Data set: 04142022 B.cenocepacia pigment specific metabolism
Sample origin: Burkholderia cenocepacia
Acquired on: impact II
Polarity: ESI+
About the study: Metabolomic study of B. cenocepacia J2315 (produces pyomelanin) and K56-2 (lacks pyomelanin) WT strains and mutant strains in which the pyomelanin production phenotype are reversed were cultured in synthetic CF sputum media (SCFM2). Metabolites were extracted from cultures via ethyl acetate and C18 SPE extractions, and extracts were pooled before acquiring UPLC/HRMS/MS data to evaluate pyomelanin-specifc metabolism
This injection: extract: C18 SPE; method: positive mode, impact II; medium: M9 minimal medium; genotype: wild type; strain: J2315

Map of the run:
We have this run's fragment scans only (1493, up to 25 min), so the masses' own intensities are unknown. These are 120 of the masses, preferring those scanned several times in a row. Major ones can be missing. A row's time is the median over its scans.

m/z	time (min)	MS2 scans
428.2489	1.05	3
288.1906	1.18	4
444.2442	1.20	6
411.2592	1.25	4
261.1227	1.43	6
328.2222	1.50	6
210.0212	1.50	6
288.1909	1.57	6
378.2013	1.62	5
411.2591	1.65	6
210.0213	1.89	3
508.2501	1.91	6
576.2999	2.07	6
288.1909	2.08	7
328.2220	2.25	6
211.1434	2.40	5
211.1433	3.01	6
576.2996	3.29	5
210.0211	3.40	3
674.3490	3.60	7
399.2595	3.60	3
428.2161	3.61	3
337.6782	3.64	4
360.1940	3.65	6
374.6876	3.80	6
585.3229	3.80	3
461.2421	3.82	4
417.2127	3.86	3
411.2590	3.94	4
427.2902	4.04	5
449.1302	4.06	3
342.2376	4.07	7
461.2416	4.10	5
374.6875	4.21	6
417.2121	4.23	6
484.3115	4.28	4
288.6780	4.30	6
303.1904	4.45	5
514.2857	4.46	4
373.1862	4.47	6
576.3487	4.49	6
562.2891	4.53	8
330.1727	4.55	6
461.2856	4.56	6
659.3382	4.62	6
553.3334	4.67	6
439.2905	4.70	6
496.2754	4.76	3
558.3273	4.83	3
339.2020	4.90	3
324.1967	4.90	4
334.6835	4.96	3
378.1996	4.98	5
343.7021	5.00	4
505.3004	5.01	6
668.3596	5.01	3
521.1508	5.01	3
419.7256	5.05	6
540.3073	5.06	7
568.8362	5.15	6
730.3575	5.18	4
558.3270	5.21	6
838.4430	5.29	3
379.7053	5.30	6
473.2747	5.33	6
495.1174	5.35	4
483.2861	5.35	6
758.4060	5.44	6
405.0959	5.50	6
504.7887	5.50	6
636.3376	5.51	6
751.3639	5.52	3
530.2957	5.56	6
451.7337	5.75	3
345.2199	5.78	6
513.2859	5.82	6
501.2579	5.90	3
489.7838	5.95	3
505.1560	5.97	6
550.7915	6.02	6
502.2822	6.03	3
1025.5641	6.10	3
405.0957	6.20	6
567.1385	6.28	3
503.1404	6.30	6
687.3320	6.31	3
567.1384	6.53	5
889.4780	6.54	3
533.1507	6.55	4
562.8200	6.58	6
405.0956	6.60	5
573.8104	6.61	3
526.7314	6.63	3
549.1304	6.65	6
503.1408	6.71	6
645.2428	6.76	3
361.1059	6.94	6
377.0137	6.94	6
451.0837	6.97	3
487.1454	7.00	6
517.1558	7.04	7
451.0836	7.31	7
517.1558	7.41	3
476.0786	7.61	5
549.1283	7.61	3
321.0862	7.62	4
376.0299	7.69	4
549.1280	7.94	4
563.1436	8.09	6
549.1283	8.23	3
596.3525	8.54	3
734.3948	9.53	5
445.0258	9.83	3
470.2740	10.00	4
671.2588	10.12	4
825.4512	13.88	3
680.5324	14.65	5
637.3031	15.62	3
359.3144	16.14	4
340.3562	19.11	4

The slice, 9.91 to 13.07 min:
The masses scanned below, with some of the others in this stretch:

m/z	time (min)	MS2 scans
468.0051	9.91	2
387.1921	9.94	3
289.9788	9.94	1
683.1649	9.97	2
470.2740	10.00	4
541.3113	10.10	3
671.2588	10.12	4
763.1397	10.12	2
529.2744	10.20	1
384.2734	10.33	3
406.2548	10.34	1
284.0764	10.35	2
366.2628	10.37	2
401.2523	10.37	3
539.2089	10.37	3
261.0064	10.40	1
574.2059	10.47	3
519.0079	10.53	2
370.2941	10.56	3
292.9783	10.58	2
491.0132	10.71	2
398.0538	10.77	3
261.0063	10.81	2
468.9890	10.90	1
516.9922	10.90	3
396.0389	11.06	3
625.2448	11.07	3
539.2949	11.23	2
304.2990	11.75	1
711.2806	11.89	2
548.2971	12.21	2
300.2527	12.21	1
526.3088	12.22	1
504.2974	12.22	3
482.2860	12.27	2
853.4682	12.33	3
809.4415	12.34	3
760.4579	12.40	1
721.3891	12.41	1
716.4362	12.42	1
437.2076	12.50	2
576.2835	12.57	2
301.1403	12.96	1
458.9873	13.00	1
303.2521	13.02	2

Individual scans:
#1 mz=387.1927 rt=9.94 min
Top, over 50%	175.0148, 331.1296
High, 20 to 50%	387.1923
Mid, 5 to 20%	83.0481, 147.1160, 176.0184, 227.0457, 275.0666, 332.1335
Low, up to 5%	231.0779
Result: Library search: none. Tentative formulas, best first: C19H32O6P+, score 0.17. Mass differences fit C4H8 to 331.1296. Small ions: 147.1160 C11H15+.

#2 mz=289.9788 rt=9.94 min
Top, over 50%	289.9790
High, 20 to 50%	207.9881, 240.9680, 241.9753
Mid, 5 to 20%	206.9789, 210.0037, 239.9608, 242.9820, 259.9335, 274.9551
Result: Likely inorganic or metal-containing ion.

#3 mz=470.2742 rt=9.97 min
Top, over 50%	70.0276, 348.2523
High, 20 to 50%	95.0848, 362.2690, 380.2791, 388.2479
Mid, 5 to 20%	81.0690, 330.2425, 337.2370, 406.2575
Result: Ion C24H40NO8+, likely [M+H]+ of C24H39NO8; structure open.
Peak formulas, by exact mass:
m/z 70.0276 C3H4NO+
m/z 81.0690 C6H9+
m/z 95.0848 C7H11+
m/z 330.2425 C21H32NO2+
m/z 337.2370 C20H33O4+
m/z 348.2523 C21H34NO3+
m/z 362.2690 C22H36NO3+
m/z 380.2791 C22H38NO4+
m/z 388.2479 C23H34NO4+
m/z 406.2575 C23H36NO5+

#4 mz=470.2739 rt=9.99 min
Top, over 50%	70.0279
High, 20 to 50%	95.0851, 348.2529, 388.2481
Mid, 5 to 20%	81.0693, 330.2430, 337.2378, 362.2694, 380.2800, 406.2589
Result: Ion C24H40NO8+, likely [M+H]+ of C24H39NO8; structure open.
Peak formulas, by exact mass:
m/z 70.0279 C3H4NO+
m/z 81.0693 C6H9+
m/z 95.0851 C7H11+
m/z 337.2378 C23H31NO+•
m/z 348.2529 C21H34NO3+
m/z 388.2481 C23H34NO4+
m/z 406.2589 C23H36NO5+

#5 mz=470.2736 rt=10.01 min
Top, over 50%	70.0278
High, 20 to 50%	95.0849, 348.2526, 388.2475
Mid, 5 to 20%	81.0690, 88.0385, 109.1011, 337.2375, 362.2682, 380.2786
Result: Tentative composition C24H40NO8+.
Peak formulas, by exact mass:
m/z 70.0278 C3H4NO+
m/z 81.0690 C6H9+
m/z 88.0385 C3H6NO2+
m/z 95.0849 C7H11+
m/z 109.1011 C8H13+
m/z 337.2375 C23H31NO+•
m/z 348.2526 C21H34NO3+
m/z 362.2682 C22H36NO3+
m/z 380.2786 C22H38NO4+
m/z 388.2475 C23H34NO4+

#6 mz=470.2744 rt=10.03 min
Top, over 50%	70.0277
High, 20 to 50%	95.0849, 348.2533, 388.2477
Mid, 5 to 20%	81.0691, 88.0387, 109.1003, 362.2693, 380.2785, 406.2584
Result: Ion C24H40NO8+, likely [M+H]+ of C24H39NO8; structure open.
Peak formulas, by exact mass:
m/z 70.0277 C3H4NO+
m/z 81.0691 C6H9+
m/z 88.0387 C3H6NO2+
m/z 95.0849 C7H11+
m/z 109.1003 C8H13+
m/z 348.2533 C21H34NO3+
m/z 380.2785 C22H38NO4+
m/z 388.2477 C23H34NO4+
m/z 406.2584 C23H36NO5+

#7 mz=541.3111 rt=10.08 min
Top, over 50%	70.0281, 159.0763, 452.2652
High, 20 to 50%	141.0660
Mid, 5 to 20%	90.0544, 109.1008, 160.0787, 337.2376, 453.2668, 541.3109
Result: Tentative composition C27H45N2O9+.
Peak formulas, by exact mass:
m/z 70.0281 C3H4NO+
m/z 90.0544 C3H8NO2+
m/z 109.1008 C8H13+
m/z 141.0660 C6H9N2O2+
m/z 159.0763 C6H11N2O3+
m/z 452.2652 C27H36N2O4+•
m/z 541.3109 precursor

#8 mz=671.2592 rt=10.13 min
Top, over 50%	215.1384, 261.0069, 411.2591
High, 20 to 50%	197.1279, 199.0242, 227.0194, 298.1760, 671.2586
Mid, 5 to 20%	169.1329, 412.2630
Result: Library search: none. Formula: undetermined. Small ions: 169.1329 C9H17N2O+.

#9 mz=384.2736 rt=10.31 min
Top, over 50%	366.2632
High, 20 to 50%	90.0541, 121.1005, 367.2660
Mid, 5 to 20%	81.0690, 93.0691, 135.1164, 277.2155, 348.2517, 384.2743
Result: Ion C21H38NO5+, likely [M+H]+ of C21H37NO5; structure open.
Peak formulas, by exact mass:
m/z 81.0690 C6H9+
m/z 90.0541 C3H8NO2+
m/z 93.0691 C7H9+
m/z 121.1005 C9H13+
m/z 135.1164 C10H15+
m/z 277.2155 C18H29O2+
m/z 348.2517 C21H34NO3+
m/z 366.2632 C21H36NO4+
m/z 384.2743 precursor

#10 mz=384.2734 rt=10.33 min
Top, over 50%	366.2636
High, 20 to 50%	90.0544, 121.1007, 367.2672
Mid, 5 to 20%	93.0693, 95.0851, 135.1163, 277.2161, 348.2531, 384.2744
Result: Ion C21H38NO5+, likely [M+H]+ of C21H37NO5; structure open.
Peak formulas, by exact mass:
m/z 90.0544 C3H8NO2+
m/z 93.0693 C7H9+
m/z 95.0851 C7H11+
m/z 121.1007 C9H13+
m/z 135.1163 C10H15+
m/z 277.2161 C18H29O2+
m/z 348.2531 C21H34NO3+
m/z 366.2636 C21H36NO4+
m/z 384.2744 precursor

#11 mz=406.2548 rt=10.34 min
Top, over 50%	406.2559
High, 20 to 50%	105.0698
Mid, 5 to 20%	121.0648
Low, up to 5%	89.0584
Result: Elutes with scan 9, and together they fit one molecule, C21H37NO5, as [M+H]+ there and [M+Na]+ here. That would make the ion C21H37NNaO5+.
Peak formulas, by exact mass:
m/z 105.0698 C8H9+
m/z 121.0648 C8H9O+
m/z 406.2559 precursor

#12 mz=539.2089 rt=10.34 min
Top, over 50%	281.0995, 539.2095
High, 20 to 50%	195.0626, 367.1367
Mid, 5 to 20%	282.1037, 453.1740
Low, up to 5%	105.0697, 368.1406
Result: Composition C24H36NaO12+; not identified further.
Peak formulas, by exact mass:
m/z 105.0697 C8H9+
m/z 195.0626 C8H12NaO4+
m/z 281.0995 C12H18NaO6+
m/z 367.1367 C18H23O8+
m/z 453.1740 C22H29O10+
m/z 539.2095 precursor

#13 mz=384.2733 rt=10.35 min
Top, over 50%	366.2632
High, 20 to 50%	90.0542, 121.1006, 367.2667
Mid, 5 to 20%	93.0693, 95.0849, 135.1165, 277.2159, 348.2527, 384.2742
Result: Ion C21H38NO5+, likely [M+H]+ of C21H37NO5; structure open.
Peak formulas, by exact mass:
m/z 90.0542 C3H8NO2+
m/z 93.0693 C7H9+
m/z 95.0849 C7H11+
m/z 121.1006 C9H13+
m/z 135.1165 C10H15+
m/z 277.2159 C18H29O2+
m/z 348.2527 C21H34NO3+
m/z 366.2632 C21H36NO4+
m/z 384.2742 precursor

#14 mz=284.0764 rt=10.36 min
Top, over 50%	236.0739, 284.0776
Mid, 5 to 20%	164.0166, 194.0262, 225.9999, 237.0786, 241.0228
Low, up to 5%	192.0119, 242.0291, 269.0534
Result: Ion C13H18NO2S2+, likely [M+H]+ of C13H17NO2S2; structure open.
Peak formulas, by exact mass:
m/z 164.0166 C8H6NOS+
m/z 194.0262 C9H8NO2S+
m/z 236.0739 C12H14NO2S+
m/z 284.0776 precursor

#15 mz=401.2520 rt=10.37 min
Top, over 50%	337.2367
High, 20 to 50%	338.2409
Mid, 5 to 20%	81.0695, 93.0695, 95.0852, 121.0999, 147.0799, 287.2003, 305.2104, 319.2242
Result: Ion C21H37O7+, likely [M+H]+ of C21H36O7; structure open.
Peak formulas, by exact mass:
m/z 81.0695 C6H9+
m/z 93.0695 C7H9+
m/z 95.0852 C7H11+
m/z 121.0999 C9H13+
m/z 147.0799 C10H11O+
m/z 287.2003 C19H27O2+
m/z 305.2104 C19H29O3+
m/z 319.2242 C20H31O3+
m/z 337.2367 C20H33O4+

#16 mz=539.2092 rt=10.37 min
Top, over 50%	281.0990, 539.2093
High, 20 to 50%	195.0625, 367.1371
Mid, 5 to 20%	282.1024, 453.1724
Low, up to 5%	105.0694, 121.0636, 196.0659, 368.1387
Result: Composition C24H36NaO12+; not identified further.
Peak formulas, by exact mass:
m/z 105.0694 C8H9+
m/z 195.0625 C8H12NaO4+
m/z 281.0990 C12H18NaO6+
m/z 367.1371 C18H23O8+
m/z 539.2093 precursor

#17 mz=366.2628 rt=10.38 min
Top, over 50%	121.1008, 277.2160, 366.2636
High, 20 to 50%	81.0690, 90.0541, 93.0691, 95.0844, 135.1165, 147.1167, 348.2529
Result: Comes out with scan 9, and the two masses fit one molecule, C21H37NO5, as [M+H]+ there and [M+H-H2O]+ here. So this ion is probably C21H36NO4+.
Peak formulas, by exact mass:
m/z 81.0690 C6H9+
m/z 90.0541 C3H8NO2+
m/z 93.0691 C7H9+
m/z 95.0844 C7H11+
m/z 121.1008 C9H13+
m/z 135.1165 C10H15+
m/z 147.1167 C11H15+
m/z 277.2160 C18H29O2+
m/z 366.2636 precursor

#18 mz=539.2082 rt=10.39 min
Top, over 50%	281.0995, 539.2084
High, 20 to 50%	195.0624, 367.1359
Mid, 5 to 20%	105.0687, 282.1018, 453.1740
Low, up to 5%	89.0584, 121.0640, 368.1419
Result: Composition C24H36NaO12+; not identified further.
Peak formulas, by exact mass:
m/z 89.0584 C4H9O2+
m/z 105.0687 C8H9+
m/z 121.0640 C8H9O+
m/z 195.0624 C8H12NaO4+
m/z 281.0995 C12H18NaO6+
m/z 453.1740 C22H29O10+
m/z 539.2084 precursor

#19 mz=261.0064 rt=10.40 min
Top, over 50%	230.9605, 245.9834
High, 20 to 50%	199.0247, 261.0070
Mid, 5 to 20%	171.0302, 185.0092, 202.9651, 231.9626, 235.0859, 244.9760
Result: Ion C10H13O2S3+, likely [M+H]+ of C10H12O2S3; structure open. Class: Organooxygen compounds.
Peak formulas, by exact mass:
m/z 185.0092 C8H9OS2+
m/z 199.0247 C9H11OS2+
m/z 202.9651 C7H7OS3+
m/z 244.9760 C9H9O2S3+
m/z 245.9834 C9H10O2S3+•
m/z 261.0070 precursor

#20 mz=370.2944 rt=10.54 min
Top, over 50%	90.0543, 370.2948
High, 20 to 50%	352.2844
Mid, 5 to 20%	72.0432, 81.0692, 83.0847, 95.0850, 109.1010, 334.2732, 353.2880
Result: Composition C21H40NO4+; not identified further.
Peak formulas, by exact mass:
m/z 72.0432 C3H6NO+
m/z 81.0692 C6H9+
m/z 83.0847 C6H11+
m/z 90.0543 C3H8NO2+
m/z 95.0850 C7H11+
m/z 109.1010 C8H13+
m/z 334.2732 C21H36NO2+
m/z 352.2844 C21H38NO3+
m/z 370.2948 precursor

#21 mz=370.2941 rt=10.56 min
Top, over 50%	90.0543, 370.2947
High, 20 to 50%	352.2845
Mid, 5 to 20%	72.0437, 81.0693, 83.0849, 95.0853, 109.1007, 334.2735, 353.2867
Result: Composition C21H40NO4+; not identified further.
Peak formulas, by exact mass:
m/z 72.0437 C3H6NO+
m/z 81.0693 C6H9+
m/z 83.0849 C6H11+
m/z 90.0543 C3H8NO2+
m/z 95.0853 C7H11+
m/z 109.1007 C8H13+
m/z 334.2735 C21H36NO2+
m/z 352.2845 C21H38NO3+
m/z 370.2947 precursor

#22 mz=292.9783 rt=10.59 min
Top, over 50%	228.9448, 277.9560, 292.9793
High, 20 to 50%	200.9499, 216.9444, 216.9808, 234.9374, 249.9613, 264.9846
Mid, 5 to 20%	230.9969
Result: Likely inorganic or metal-containing ion.

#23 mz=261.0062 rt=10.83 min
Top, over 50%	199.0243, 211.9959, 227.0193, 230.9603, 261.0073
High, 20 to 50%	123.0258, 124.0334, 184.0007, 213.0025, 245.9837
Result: Composition C10H13O2S3+; not identified further. Class: Organooxygen compounds.
Peak formulas, by exact mass:
m/z 123.0258 C7H7S+
m/z 124.0334 C7H8S+•
m/z 184.0007 C8H8OS2+•
m/z 199.0243 C9H11OS2+
m/z 211.9959 C9H8O2S2+•
m/z 213.0025 C9H9O2S2+
m/z 227.0193 C10H11O2S2+
m/z 230.9603 C8H7O2S3+
m/z 245.9837 C9H10O2S3+•
m/z 261.0073 precursor

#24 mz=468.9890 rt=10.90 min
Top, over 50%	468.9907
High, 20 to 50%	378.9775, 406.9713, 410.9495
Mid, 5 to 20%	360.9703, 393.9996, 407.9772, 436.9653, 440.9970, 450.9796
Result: Likely inorganic or metal-containing ion.

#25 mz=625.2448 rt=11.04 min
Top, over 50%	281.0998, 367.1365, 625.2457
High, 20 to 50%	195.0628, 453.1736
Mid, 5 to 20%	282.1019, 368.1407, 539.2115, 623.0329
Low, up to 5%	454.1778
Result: Tentatively CC1CC(=O)OC(C)CC(=O)OC(C)CC(=O)OC(C)CC(=O)OC(C)CC(=O)OC(C)CC(=O)OC(C)CC(=O)O1 (C28H42O14, [M+Na]+). Class: Carboxylic acids and derivatives.
Candidates for C28H42O14 [M+Na]+, with the chance of each:
59% CC1CC(=O)OC(C)CC(=O)OC(C)CC(=O)OC(C)CC(=O)OC(C)CC(=O)OC(C)CC(=O)OC(C)CC(=O)O1
6% CCC1OC(=O)C(CC)OC(=O)C(CC)OC(=O)C(CC)OC(=O)C(CC)OC(=O)C(CC)OC(=O)C(CC)OC1=O
35% not listed
Peak formulas, by exact mass:
m/z 195.0628 C8H12NaO4+
m/z 281.0998 C14H17O6+
m/z 367.1365 C18H23O8+
m/z 453.1736 C22H29O10+
m/z 539.2115 C26H35O12+
m/z 625.2457 precursor

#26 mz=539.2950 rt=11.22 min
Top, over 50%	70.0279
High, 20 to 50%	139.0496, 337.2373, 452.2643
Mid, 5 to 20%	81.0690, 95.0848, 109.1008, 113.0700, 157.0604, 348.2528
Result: Tentative composition C27H43N2O9+.
Peak formulas, by exact mass:
m/z 70.0279 C3H4NO+
m/z 81.0690 C6H9+
m/z 95.0848 C7H11+
m/z 109.1008 C8H13+
m/z 113.0700 C5H9N2O+
m/z 139.0496 C6H7N2O2+
m/z 157.0604 C6H9N2O3+
m/z 337.2373 C20H33O4+
m/z 348.2528 C21H34NO3+

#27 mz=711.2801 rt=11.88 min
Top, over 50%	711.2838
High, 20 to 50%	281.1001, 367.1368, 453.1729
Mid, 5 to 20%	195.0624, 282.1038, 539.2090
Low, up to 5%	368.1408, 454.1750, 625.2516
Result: Composition C32H48NaO16+; not identified further.
Peak formulas, by exact mass:
m/z 195.0624 C8H12NaO4+
m/z 281.1001 C14H17O6+
m/z 367.1368 C18H23O8+
m/z 711.2838 precursor

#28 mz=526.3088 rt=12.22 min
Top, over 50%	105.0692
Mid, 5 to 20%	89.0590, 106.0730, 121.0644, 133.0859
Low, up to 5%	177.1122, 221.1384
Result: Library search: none. Formula: undetermined. Small ions: 133.0859 C6H13O3+, 121.0644 C8H9O+, 105.0692 C8H9+, 89.0590 C4H9O2+.

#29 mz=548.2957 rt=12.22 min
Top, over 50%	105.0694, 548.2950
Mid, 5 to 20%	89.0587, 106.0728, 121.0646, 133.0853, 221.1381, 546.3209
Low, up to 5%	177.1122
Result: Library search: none. Formula: undetermined. Small ions: 133.0853 C6H13O3+, 121.0646 C8H9O+, 105.0694 C8H9+, 89.0587 C4H9O2+.

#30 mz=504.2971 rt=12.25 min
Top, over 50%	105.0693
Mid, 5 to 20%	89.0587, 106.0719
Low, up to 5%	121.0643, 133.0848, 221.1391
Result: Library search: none. Formula: undetermined. Small ions: 105.0693 C8H9+, 89.0587 C4H9O2+.

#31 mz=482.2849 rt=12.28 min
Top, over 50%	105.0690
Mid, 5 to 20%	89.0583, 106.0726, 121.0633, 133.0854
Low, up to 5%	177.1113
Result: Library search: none. Tentative formulas, best first: C24H40N3O7+, score 0.33. Small ions: 133.0854 C6H13O3+, 105.0690 C8H9+.

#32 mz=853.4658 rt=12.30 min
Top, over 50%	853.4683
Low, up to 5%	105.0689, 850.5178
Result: Tentative composition C46H70NaO13+. Another ion of the same compound would help confirm this.

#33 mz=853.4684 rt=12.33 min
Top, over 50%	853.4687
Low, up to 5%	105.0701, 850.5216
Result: Tentative composition C46H70NaO13+. Another ion of the same compound would help confirm this.

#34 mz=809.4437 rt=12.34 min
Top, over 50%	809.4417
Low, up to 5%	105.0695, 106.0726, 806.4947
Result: Tentative composition C44H66NaO12+. Another ion of the same compound would help confirm this.

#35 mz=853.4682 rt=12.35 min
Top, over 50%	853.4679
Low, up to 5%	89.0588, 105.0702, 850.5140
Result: Tentative composition C46H70NaO13+. Another ion of the same compound would help confirm this.
Peak formulas, by exact mass:
m/z 105.0702 C8H9+
m/z 853.4679 precursor

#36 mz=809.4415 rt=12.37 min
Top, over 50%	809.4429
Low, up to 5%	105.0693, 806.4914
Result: Tentative composition C44H66NaO12+. Another ion of the same compound would help confirm this.

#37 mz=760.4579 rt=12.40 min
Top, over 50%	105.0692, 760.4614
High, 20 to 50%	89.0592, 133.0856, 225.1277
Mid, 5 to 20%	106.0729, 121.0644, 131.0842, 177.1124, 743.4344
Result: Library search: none. Formula: undetermined. Small ions: 133.0856 C6H13O3+, 121.0644 C8H9O+, 105.0692 C8H9+, 89.0592 C4H9O2+.

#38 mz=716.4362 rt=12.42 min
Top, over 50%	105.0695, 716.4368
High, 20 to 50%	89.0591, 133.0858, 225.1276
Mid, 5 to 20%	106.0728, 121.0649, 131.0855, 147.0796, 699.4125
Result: Tentative composition C40H62NO10+.
Peak formulas, by exact mass:
m/z 105.0695 C8H9+
m/z 121.0649 C8H9O+
m/z 131.0855 C10H11+
m/z 147.0796 C10H11O+
m/z 716.4368 precursor

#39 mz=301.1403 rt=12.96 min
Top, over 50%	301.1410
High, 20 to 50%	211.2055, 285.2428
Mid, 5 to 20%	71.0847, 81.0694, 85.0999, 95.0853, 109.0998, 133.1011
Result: Tentative composition C16H22NaO4+.
Candidates for C16H22O4 [M+Na]+, with the chance of each:
18% Dibutyl phthalate, CCCCOC(=O)c1ccccc1C(=O)OCCCC
82% not listed
Peak formulas, by exact mass:
m/z 71.0847 C5H11+
m/z 81.0694 C6H9+
m/z 85.0999 C6H13+
m/z 95.0853 C7H11+
m/z 109.0998 C8H13+
m/z 133.1011 C10H13+
m/z 301.1410 precursor

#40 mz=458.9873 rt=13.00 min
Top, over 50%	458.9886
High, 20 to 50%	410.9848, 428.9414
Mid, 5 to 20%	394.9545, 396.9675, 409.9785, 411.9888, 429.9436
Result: Likely inorganic or metal-containing ion.

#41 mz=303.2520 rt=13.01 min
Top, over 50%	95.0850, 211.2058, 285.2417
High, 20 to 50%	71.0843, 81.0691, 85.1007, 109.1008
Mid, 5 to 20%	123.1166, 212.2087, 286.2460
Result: C17H34O4, seen as [M+H]+: MG 14:0. Branching and the place of the chain on the backbone are not determined. Class: monoacylglycerol.
Peak formulas, by exact mass:
m/z 71.0843 C5H11+
m/z 81.0691 C6H9+
m/z 85.1007 C6H13+
m/z 95.0850 C7H11+
m/z 109.1008 C8H13+
m/z 123.1166 C9H15+
m/z 285.2417 C17H33O3+

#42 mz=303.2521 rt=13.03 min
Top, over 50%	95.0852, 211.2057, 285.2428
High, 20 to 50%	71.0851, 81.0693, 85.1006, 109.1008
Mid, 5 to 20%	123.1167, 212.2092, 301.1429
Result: Tentatively the lipid MG 14:0 (C17H34O4, [M+H]+).
Peak formulas, by exact mass:
m/z 71.0851 C5H11+
m/z 81.0693 C6H9+
m/z 85.1006 C6H13+
m/z 95.0852 C7H11+
m/z 109.1008 C8H13+
m/z 123.1167 C9H15+
m/z 211.2057 C14H27O+

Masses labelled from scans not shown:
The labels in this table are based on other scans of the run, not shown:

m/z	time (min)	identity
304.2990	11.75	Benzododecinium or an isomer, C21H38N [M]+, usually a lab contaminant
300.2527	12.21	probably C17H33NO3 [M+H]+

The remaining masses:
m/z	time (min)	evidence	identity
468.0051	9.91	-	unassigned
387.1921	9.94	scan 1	unassigned
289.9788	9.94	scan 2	probably an inorganic or metal-containing ion
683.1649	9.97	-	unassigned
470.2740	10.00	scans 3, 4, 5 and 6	probably C24H39NO8 [M+H]+
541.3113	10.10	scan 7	tentatively C27H45N2O9+
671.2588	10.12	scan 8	unassigned
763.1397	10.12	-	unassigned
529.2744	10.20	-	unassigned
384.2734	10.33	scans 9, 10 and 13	probably C21H37NO5 [M+H]+
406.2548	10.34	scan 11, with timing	probably [M+Na]+ of the molecule that gives 384.2734 (C21H37NO5)
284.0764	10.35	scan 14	probably C13H17NO2S2 [M+H]+
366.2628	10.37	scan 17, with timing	probably [M+H-H2O]+ of the molecule that gives 384.2734 (C21H37NO5)
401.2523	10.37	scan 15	probably C21H36O7 [M+H]+
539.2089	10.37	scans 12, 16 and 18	C24H36NaO12+
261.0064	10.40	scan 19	probably C10H12O2S3 [M+H]+
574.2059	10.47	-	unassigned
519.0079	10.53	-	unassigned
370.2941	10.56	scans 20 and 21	C21H40NO4+
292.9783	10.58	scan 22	probably an inorganic or metal-containing ion
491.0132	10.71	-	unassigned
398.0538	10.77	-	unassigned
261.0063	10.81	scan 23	C10H13O2S3+
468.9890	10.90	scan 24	probably an inorganic or metal-containing ion
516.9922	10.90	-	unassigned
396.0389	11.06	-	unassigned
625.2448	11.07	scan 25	tentatively CC1CC(=O)OC(C)CC(=O)OC(C)CC(=O)OC(C)CC(=O)OC(C)CC(=O)OC(C)CC(=O)OC(C)CC(=O)O1, C28H42O14 [M+Na]+, usually a lab contaminant
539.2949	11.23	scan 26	tentatively C27H43N2O9+
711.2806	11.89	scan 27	C32H48NaO16+
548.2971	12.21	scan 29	unassigned
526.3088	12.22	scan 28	unassigned
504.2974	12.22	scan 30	unassigned
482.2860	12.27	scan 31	unassigned
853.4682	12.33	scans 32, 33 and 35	tentatively C46H70NaO13+
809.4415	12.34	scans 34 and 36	tentatively C44H66NaO12+
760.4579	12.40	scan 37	unassigned
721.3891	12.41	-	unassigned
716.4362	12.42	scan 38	tentatively C40H62NO10+
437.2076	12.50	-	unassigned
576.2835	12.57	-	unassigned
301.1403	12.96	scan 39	tentatively C16H22NaO4+
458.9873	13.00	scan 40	probably an inorganic or metal-containing ion
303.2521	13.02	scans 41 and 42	putatively MG 14:0, C17H34O4 [M+H]+

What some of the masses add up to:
- At 10.33 min, 3 masses probably come from one molecule, C21H37NO5: 384.2734 [M+H]+, 406.2548 [M+Na]+ and 366.2628 [M+H-H2O]+.